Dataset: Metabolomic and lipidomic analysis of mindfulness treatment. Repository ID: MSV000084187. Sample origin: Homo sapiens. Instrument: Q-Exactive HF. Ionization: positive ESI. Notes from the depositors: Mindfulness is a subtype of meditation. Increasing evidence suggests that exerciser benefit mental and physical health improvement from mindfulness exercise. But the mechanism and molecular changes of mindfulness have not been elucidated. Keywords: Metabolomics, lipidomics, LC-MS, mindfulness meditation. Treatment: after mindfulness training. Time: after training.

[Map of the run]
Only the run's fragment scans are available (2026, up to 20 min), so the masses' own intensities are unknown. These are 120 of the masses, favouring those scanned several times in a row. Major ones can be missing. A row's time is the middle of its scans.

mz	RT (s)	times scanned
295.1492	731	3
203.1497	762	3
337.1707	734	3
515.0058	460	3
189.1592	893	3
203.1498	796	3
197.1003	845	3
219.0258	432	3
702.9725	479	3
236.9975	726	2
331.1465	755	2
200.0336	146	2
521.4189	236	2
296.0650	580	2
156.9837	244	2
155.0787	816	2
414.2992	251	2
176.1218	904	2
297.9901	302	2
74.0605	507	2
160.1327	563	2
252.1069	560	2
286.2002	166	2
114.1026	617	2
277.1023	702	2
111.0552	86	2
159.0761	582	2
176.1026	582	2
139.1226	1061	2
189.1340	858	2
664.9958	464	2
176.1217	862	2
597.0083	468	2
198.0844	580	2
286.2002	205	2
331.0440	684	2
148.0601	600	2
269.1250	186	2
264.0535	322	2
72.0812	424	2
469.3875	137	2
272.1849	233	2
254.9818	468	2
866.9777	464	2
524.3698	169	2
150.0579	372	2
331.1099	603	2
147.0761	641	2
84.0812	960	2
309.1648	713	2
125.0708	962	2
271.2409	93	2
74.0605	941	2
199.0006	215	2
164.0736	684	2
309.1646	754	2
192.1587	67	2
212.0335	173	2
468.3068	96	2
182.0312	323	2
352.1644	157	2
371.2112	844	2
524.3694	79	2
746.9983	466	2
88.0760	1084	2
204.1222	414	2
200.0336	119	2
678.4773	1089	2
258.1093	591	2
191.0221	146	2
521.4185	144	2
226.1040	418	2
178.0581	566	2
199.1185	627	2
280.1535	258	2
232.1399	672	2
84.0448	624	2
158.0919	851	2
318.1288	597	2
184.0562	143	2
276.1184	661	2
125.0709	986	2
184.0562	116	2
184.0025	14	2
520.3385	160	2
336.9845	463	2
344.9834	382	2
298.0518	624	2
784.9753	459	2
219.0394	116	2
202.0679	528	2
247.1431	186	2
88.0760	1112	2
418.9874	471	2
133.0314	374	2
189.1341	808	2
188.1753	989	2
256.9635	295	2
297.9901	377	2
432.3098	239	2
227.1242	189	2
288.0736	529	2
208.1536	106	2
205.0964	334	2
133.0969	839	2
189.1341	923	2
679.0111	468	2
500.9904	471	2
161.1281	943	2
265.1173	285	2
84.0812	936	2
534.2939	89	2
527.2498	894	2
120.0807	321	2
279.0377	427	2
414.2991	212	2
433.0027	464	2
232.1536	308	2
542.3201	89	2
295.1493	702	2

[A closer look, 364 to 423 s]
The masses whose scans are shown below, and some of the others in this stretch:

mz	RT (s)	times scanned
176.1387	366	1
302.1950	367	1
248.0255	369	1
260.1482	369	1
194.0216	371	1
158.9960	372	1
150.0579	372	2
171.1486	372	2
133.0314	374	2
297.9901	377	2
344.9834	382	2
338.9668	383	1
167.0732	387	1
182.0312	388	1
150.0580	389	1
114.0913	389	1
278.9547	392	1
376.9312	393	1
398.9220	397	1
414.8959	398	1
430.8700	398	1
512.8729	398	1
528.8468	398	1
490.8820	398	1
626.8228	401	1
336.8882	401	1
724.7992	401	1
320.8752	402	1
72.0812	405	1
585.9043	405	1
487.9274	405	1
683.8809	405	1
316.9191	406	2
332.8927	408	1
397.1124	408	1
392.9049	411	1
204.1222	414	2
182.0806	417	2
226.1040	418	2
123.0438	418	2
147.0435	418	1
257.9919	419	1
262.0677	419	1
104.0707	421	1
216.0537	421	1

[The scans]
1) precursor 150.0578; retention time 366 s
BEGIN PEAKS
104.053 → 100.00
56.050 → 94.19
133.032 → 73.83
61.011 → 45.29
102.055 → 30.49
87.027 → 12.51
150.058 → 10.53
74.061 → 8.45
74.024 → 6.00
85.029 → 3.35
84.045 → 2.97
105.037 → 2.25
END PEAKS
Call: Level 2: Methionine | C5H11NO2S | [M+H]+ | CSCCC(N)C(=O)O.
Peaks: 150.058 = C5H12NO2S+ (precursor) | 133.032 = C5H9O2S+ (loss of NH3) | 105.037 = C4H9OS+ (loss of CH3NO) | 104.053 = C4H10NS+ (loss of CH2O2) | 102.055 = C4H8NO2+ (loss of CH4S) | 87.027 = C4H7S+ (loss of CH5NO2) | 85.029 = C4H5O2+ | 84.045 = C4H6NO+ | 74.061 = C3H8NO+ (loss of C2H4OS) | 74.024 = C2H4NO2+ (loss of C3H8S) | 61.011 = C2H5S+ (loss of C3H7NO2) | 56.050 = C3H6N+ (loss of C2H6O2S)

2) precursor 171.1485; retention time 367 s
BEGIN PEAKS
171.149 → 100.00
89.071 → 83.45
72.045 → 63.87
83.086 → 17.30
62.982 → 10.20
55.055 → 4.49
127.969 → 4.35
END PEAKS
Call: Ion C9H19N2O+, likely [M+H]+ of C9H18N2O; structure open. (p = 0.90).
Peaks: 171.149 = C9H19N2O+ (precursor) | 89.071 = C3H9N2O+ (loss of C6H10) | 83.086 = C6H11+ (loss of C3H8N2O) | 72.045 = C3H6NO+ (loss of C6H13N) | 55.055 = C4H7+ (loss of C5H12N2O)
Candidates for C9H18N2O [M+H]+, with the chance of each: 3-Cyclohexyl-1,1-dimethylurea, CN(C)C(=O)NC1CCCCC1: 0.28 | not listed: 0.72

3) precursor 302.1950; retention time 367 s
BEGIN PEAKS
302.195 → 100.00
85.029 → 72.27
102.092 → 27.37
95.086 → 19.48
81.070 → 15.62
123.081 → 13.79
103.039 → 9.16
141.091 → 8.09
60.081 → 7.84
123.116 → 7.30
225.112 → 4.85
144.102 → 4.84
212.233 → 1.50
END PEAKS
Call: Fragments are those of a acylcarnitine. Mass fits CAR 8:1;O, C15H27NO5, as [M+H]+.
Peaks: 302.195 = C15H28NO5+ (precursor) | 225.112 = C12H17O4+ | 144.102 = C7H14NO2+ (loss of C8H14O3) | 141.091 = C8H13O2+ (loss of C7H15NO3) | 123.116 = C9H15+ (loss of C6H13NO5) | 123.081 = C8H11O+ (loss of C7H17NO4) | 103.039 = C4H7O3+ (loss of C11H21NO2) | 102.092 = C5H12NO+ | 95.086 = C7H11+ | 85.029 = C4H5O2+ | 81.070 = C6H9+ | 60.081 = C3H10N+

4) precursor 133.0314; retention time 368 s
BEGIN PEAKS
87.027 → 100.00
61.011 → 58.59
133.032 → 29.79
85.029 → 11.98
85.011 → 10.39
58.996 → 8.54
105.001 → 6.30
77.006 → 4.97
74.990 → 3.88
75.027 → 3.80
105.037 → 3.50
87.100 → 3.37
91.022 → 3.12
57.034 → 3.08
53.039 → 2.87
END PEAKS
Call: Comes out with scan 1, and together they fit one molecule, C5H11NO2S, as [M+H]+ there and [M+H-NH3]+ here. The ion is then C5H9O2S+.
Peaks: 133.032 = C5H9O2S+ (precursor) | 105.001 = C3H5O2S+ (loss of C2H4) | 87.027 = C4H7S+ (loss of CH2O2) | 85.029 = C4H5O2+ (loss of CH4S) | 85.011 = C4H5S+ (loss of CH4O2) | 77.006 = C2H5OS+ (loss of C3H4O) | 61.011 = C2H5S+ (loss of C3H4O2) | 58.996 = C2H3S+ (loss of C3H6O2)
Candidates for C5H8O2S [M+H]+, with the chance of each: 3-methylsulfanyloxolan-2-one, CSC1CCOC1=O: 0.42 | not listed: 0.58

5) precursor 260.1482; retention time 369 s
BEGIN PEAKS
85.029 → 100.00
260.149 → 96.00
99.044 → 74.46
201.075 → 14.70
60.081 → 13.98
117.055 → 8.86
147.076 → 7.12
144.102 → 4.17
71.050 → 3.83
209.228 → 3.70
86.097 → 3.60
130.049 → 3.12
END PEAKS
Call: CAR 5:1;O, C12H21NO5, [M+H]+; acylcarnitine by its class-specific fragments. Only the carbons, unsaturation and extra oxygens of the chain are known.
Peaks: 260.149 = C12H22NO5+ (precursor) | 201.075 = C9H13O5+ (loss of C3H9N) | 144.102 = C7H14NO2+ (loss of C5H8O3) | 117.055 = C5H9O3+ (loss of C7H13NO2) | 99.044 = C5H7O2+ (loss of C7H15NO3) | 85.029 = C4H5O2+ (loss of C8H17NO3) | 60.081 = C3H10N+

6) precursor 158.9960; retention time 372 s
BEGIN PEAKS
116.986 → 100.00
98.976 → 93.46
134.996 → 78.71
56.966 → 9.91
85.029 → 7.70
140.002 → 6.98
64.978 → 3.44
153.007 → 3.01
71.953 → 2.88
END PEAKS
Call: Likely inorganic or metal-containing ion. (p = 0.80)

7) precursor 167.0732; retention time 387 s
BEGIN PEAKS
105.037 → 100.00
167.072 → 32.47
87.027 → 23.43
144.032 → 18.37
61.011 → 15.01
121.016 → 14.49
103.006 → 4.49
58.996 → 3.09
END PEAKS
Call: Tentatively 2-[2-(2-hydroxyethylsulfanyl)ethoxy]ethanol, OCCOCCSCCO (C6H14O3S, [M+H]+). (p = 0.70).
Peaks: 167.072 = C6H15O3S+ (precursor) | 105.037 = C4H9OS+ (loss of C2H6O2) | 87.027 = C4H7S+ | 61.011 = C2H5S+ (loss of C4H10O3)
Candidates for C6H14O3S [M+H]+, with the chance of each: 2-[2-(2-hydroxyethylsulfanyl)ethoxy]ethanol, OCCOCCSCCO: 0.70 | not listed: 0.30

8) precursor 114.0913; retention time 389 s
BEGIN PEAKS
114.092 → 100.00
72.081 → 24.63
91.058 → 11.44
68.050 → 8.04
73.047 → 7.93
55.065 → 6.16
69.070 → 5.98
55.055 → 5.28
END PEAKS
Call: Ion C6H12NO+, likely [M+H]+ of C6H11NO; structure open. (p = 0.75).
Peaks: 114.092 = C6H12NO+ (precursor) | 72.081 = C4H10N+ (loss of C2H2O) | 69.070 = C5H9+ (loss of CH3NO) | 68.050 = C4H6N+ (loss of C2H6O) | 55.055 = C4H7+ (loss of C2H5NO)
Candidates for C6H13NO2 [M+H-H2O]+, with the chance of each: beta-Homovaline, CC(C)C(N)CC(=O)O: 0.16 | not listed: 0.84

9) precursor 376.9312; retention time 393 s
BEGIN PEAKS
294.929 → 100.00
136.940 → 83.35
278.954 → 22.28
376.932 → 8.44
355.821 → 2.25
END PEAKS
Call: Likely inorganic or metal-containing ion. (p = 0.80)

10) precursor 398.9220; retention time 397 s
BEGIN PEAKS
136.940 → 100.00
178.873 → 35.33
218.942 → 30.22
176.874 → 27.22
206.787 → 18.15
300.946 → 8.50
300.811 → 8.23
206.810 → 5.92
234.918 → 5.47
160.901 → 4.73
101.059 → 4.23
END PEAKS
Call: Likely inorganic or metal-containing ion. (p = 0.80)

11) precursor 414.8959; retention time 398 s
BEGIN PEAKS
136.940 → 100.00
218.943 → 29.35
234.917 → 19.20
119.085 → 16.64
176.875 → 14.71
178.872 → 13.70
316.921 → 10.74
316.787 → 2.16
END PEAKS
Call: Precursor loses H3PO4 to 316.921. By mass alone: 119.085 C9H11+.

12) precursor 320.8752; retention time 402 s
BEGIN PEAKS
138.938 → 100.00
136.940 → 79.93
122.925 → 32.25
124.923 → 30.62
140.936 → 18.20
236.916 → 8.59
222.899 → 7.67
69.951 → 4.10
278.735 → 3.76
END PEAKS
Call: Likely inorganic or metal-containing ion. (p = 0.80)

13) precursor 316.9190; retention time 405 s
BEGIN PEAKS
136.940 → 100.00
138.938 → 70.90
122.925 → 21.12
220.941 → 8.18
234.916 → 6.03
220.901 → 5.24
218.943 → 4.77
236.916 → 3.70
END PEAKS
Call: Likely inorganic or metal-containing ion. (p = 0.80)

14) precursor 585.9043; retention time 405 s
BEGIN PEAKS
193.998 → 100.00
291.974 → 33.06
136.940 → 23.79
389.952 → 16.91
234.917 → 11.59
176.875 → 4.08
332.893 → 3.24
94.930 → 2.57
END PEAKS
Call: Likely inorganic or metal-containing ion. (p = 0.80)

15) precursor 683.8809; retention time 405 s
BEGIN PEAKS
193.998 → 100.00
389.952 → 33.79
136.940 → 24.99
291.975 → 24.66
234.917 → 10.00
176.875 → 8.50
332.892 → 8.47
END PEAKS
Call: Likely inorganic or metal-containing ion. (p = 0.80)

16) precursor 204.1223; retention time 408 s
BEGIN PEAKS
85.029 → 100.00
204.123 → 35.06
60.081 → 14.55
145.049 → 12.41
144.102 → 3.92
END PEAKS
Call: The ion is C9H18NO4+. (p = 1.00). Likely class: Carboxylic acids and derivatives.
Peaks: 204.123 = C9H18NO4+ (precursor) | 145.049 = C6H9O4+ (loss of C3H9N) | 85.029 = C4H5O2+ (loss of C5H13NO2) | 60.081 = C3H10N+ (loss of C6H8O4)

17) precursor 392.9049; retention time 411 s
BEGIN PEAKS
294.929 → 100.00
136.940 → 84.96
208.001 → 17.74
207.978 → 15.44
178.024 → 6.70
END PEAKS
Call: Likely inorganic or metal-containing ion. (p = 0.65)

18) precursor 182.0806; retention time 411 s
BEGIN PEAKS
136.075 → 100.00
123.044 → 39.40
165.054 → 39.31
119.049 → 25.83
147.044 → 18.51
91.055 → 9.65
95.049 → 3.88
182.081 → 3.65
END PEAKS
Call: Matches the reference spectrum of Tyrosine. Formula C9H11NO3, ion [M+H]+, structure NC(Cc1ccc(O)cc1)C(=O)O.
Peaks: 182.081 = C9H12NO3+ (precursor) | 165.054 = C9H9O3+ (loss of NH3) | 147.044 = C9H7O2+ (loss of H2O + NH3) | 136.075 = C8H10NO+ (loss of CH2O2) | 123.044 = C7H7O2+ (loss of C2H5NO) | 119.049 = C8H7O+ (loss of CH5NO2) | 95.049 = C6H7O+ (loss of C3H5NO2) | 91.055 = C7H7+ (loss of C2H5NO3)

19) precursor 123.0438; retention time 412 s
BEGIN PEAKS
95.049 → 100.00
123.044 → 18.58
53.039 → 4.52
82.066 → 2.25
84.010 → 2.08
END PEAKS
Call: Ion C7H7O2+, likely [M+H]+ of C7H6O2; structure open. (p = 0.94).
Peaks: 123.044 = C7H7O2+ (precursor) | 95.049 = C6H7O+ (loss of CO) | 53.039 = C4H5+ (loss of C3H2O2)
Candidates for C7H6O2 [M+H]+, with the chance of each: 4-hydroxybenzaldehyde, O=Cc1ccc(O)cc1: 0.14 | 3-Hydroxybenzaldehyde, O=Cc1cccc(O)c1: 0.03 | not listed: 0.83

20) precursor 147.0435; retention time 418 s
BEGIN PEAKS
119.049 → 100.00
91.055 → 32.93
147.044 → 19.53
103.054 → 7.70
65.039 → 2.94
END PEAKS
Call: The ion is C9H7O2+. (p = 1.00).
Peaks: 147.044 = C9H7O2+ (precursor) | 119.049 = C8H7O+ (loss of CO) | 103.054 = C8H7+ (loss of CO2) | 91.055 = C7H7+ (loss of C2O2)

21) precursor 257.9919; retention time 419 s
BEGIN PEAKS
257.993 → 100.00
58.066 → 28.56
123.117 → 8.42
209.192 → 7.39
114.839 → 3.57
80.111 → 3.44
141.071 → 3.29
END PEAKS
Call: No annotation.

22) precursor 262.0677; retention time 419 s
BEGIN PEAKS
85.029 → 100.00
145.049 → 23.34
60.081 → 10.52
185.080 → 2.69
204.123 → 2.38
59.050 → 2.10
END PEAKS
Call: Formula candidates: C8H17KNO6+ 0.25; C6H17NO8P+ 0.18; C11H13NNaO5+ 0.09. By mass alone: 85.029 C4H5O2+. Possible markers: 85.029 (the acylcarnitine marker).

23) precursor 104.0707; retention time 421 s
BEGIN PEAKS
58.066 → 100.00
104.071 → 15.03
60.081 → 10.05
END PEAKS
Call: Ion C4H10NO2+, likely [M+H]+ of C4H9NO2; structure open. (p = 0.98).
Peaks: 104.071 = C4H10NO2+ (precursor) | 60.081 = C3H10N+ (loss of CO2) | 58.066 = C3H8N+ (loss of CH2O2)
Candidates for C4H9NO2 [M+H]+, with the chance of each: 2-aminobutyric acid, CCC(N)C(=O)O: 0.28 | Dimethylglycine, CN(C)CC(=O)O: 0.04 | N-Ethylglycine, CCNCC(=O)O: 0.03 | not listed: 0.65

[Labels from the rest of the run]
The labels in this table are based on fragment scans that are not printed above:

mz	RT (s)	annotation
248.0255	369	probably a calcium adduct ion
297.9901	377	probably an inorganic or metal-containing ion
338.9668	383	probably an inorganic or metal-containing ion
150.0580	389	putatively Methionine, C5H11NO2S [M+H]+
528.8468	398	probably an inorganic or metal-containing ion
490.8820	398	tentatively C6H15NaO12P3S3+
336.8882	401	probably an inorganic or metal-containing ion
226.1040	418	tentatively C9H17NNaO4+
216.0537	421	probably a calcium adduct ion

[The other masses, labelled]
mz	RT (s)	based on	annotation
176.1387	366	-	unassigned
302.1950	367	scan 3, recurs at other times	CAR 8:1;O, C15H27NO5 [M+H]+ (perhaps background, or a peak's tail)
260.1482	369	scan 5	CAR 5:1;O, C12H21NO5 [M+H]+
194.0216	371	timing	probably [M+2Na-H]+ of the molecule that gives 150.0579 (putatively Methionine)
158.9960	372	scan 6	probably an inorganic or metal-containing ion
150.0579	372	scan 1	putatively Methionine, C5H11NO2S [M+H]+
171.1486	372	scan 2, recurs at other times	probably C9H18N2O [M+H]+ (perhaps background, or a peak's tail)
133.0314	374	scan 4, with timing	probably [M+H-NH3]+ of the molecule that gives 150.0579 (putatively Methionine)
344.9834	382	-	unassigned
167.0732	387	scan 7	tentatively 2-[2-(2-hydroxyethylsulfanyl)ethoxy]ethanol, C6H14O3S [M+H]+, usually a lab contaminant
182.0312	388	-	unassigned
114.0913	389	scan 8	probably C6H11NO [M+H]+
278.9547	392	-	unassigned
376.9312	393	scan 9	probably an inorganic or metal-containing ion
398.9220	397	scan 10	probably an inorganic or metal-containing ion
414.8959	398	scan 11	unassigned
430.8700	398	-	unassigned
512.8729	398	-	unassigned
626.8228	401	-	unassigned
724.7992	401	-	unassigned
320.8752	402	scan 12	probably an inorganic or metal-containing ion
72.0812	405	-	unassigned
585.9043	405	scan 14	probably an inorganic or metal-containing ion
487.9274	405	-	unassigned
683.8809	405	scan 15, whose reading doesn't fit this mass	unassigned
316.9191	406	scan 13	probably an inorganic or metal-containing ion
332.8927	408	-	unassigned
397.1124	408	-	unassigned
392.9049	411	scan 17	probably an inorganic or metal-containing ion
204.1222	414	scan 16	C9H18NO4+
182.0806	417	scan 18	putatively Tyrosine, C9H11NO3 [M+H]+
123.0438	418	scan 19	probably C7H6O2 [M+H]+
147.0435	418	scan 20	C9H7O2+
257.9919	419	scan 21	unassigned
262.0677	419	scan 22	unassigned
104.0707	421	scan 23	probably C4H9NO2 [M+H]+

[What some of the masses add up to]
- At 372 s, 3 masses probably come from one molecule, putatively Methionine (C5H11NO2S): 150.0579 [M+H]+, 194.0216 [M+2Na-H]+ and 133.0314 [M+H-NH3]+.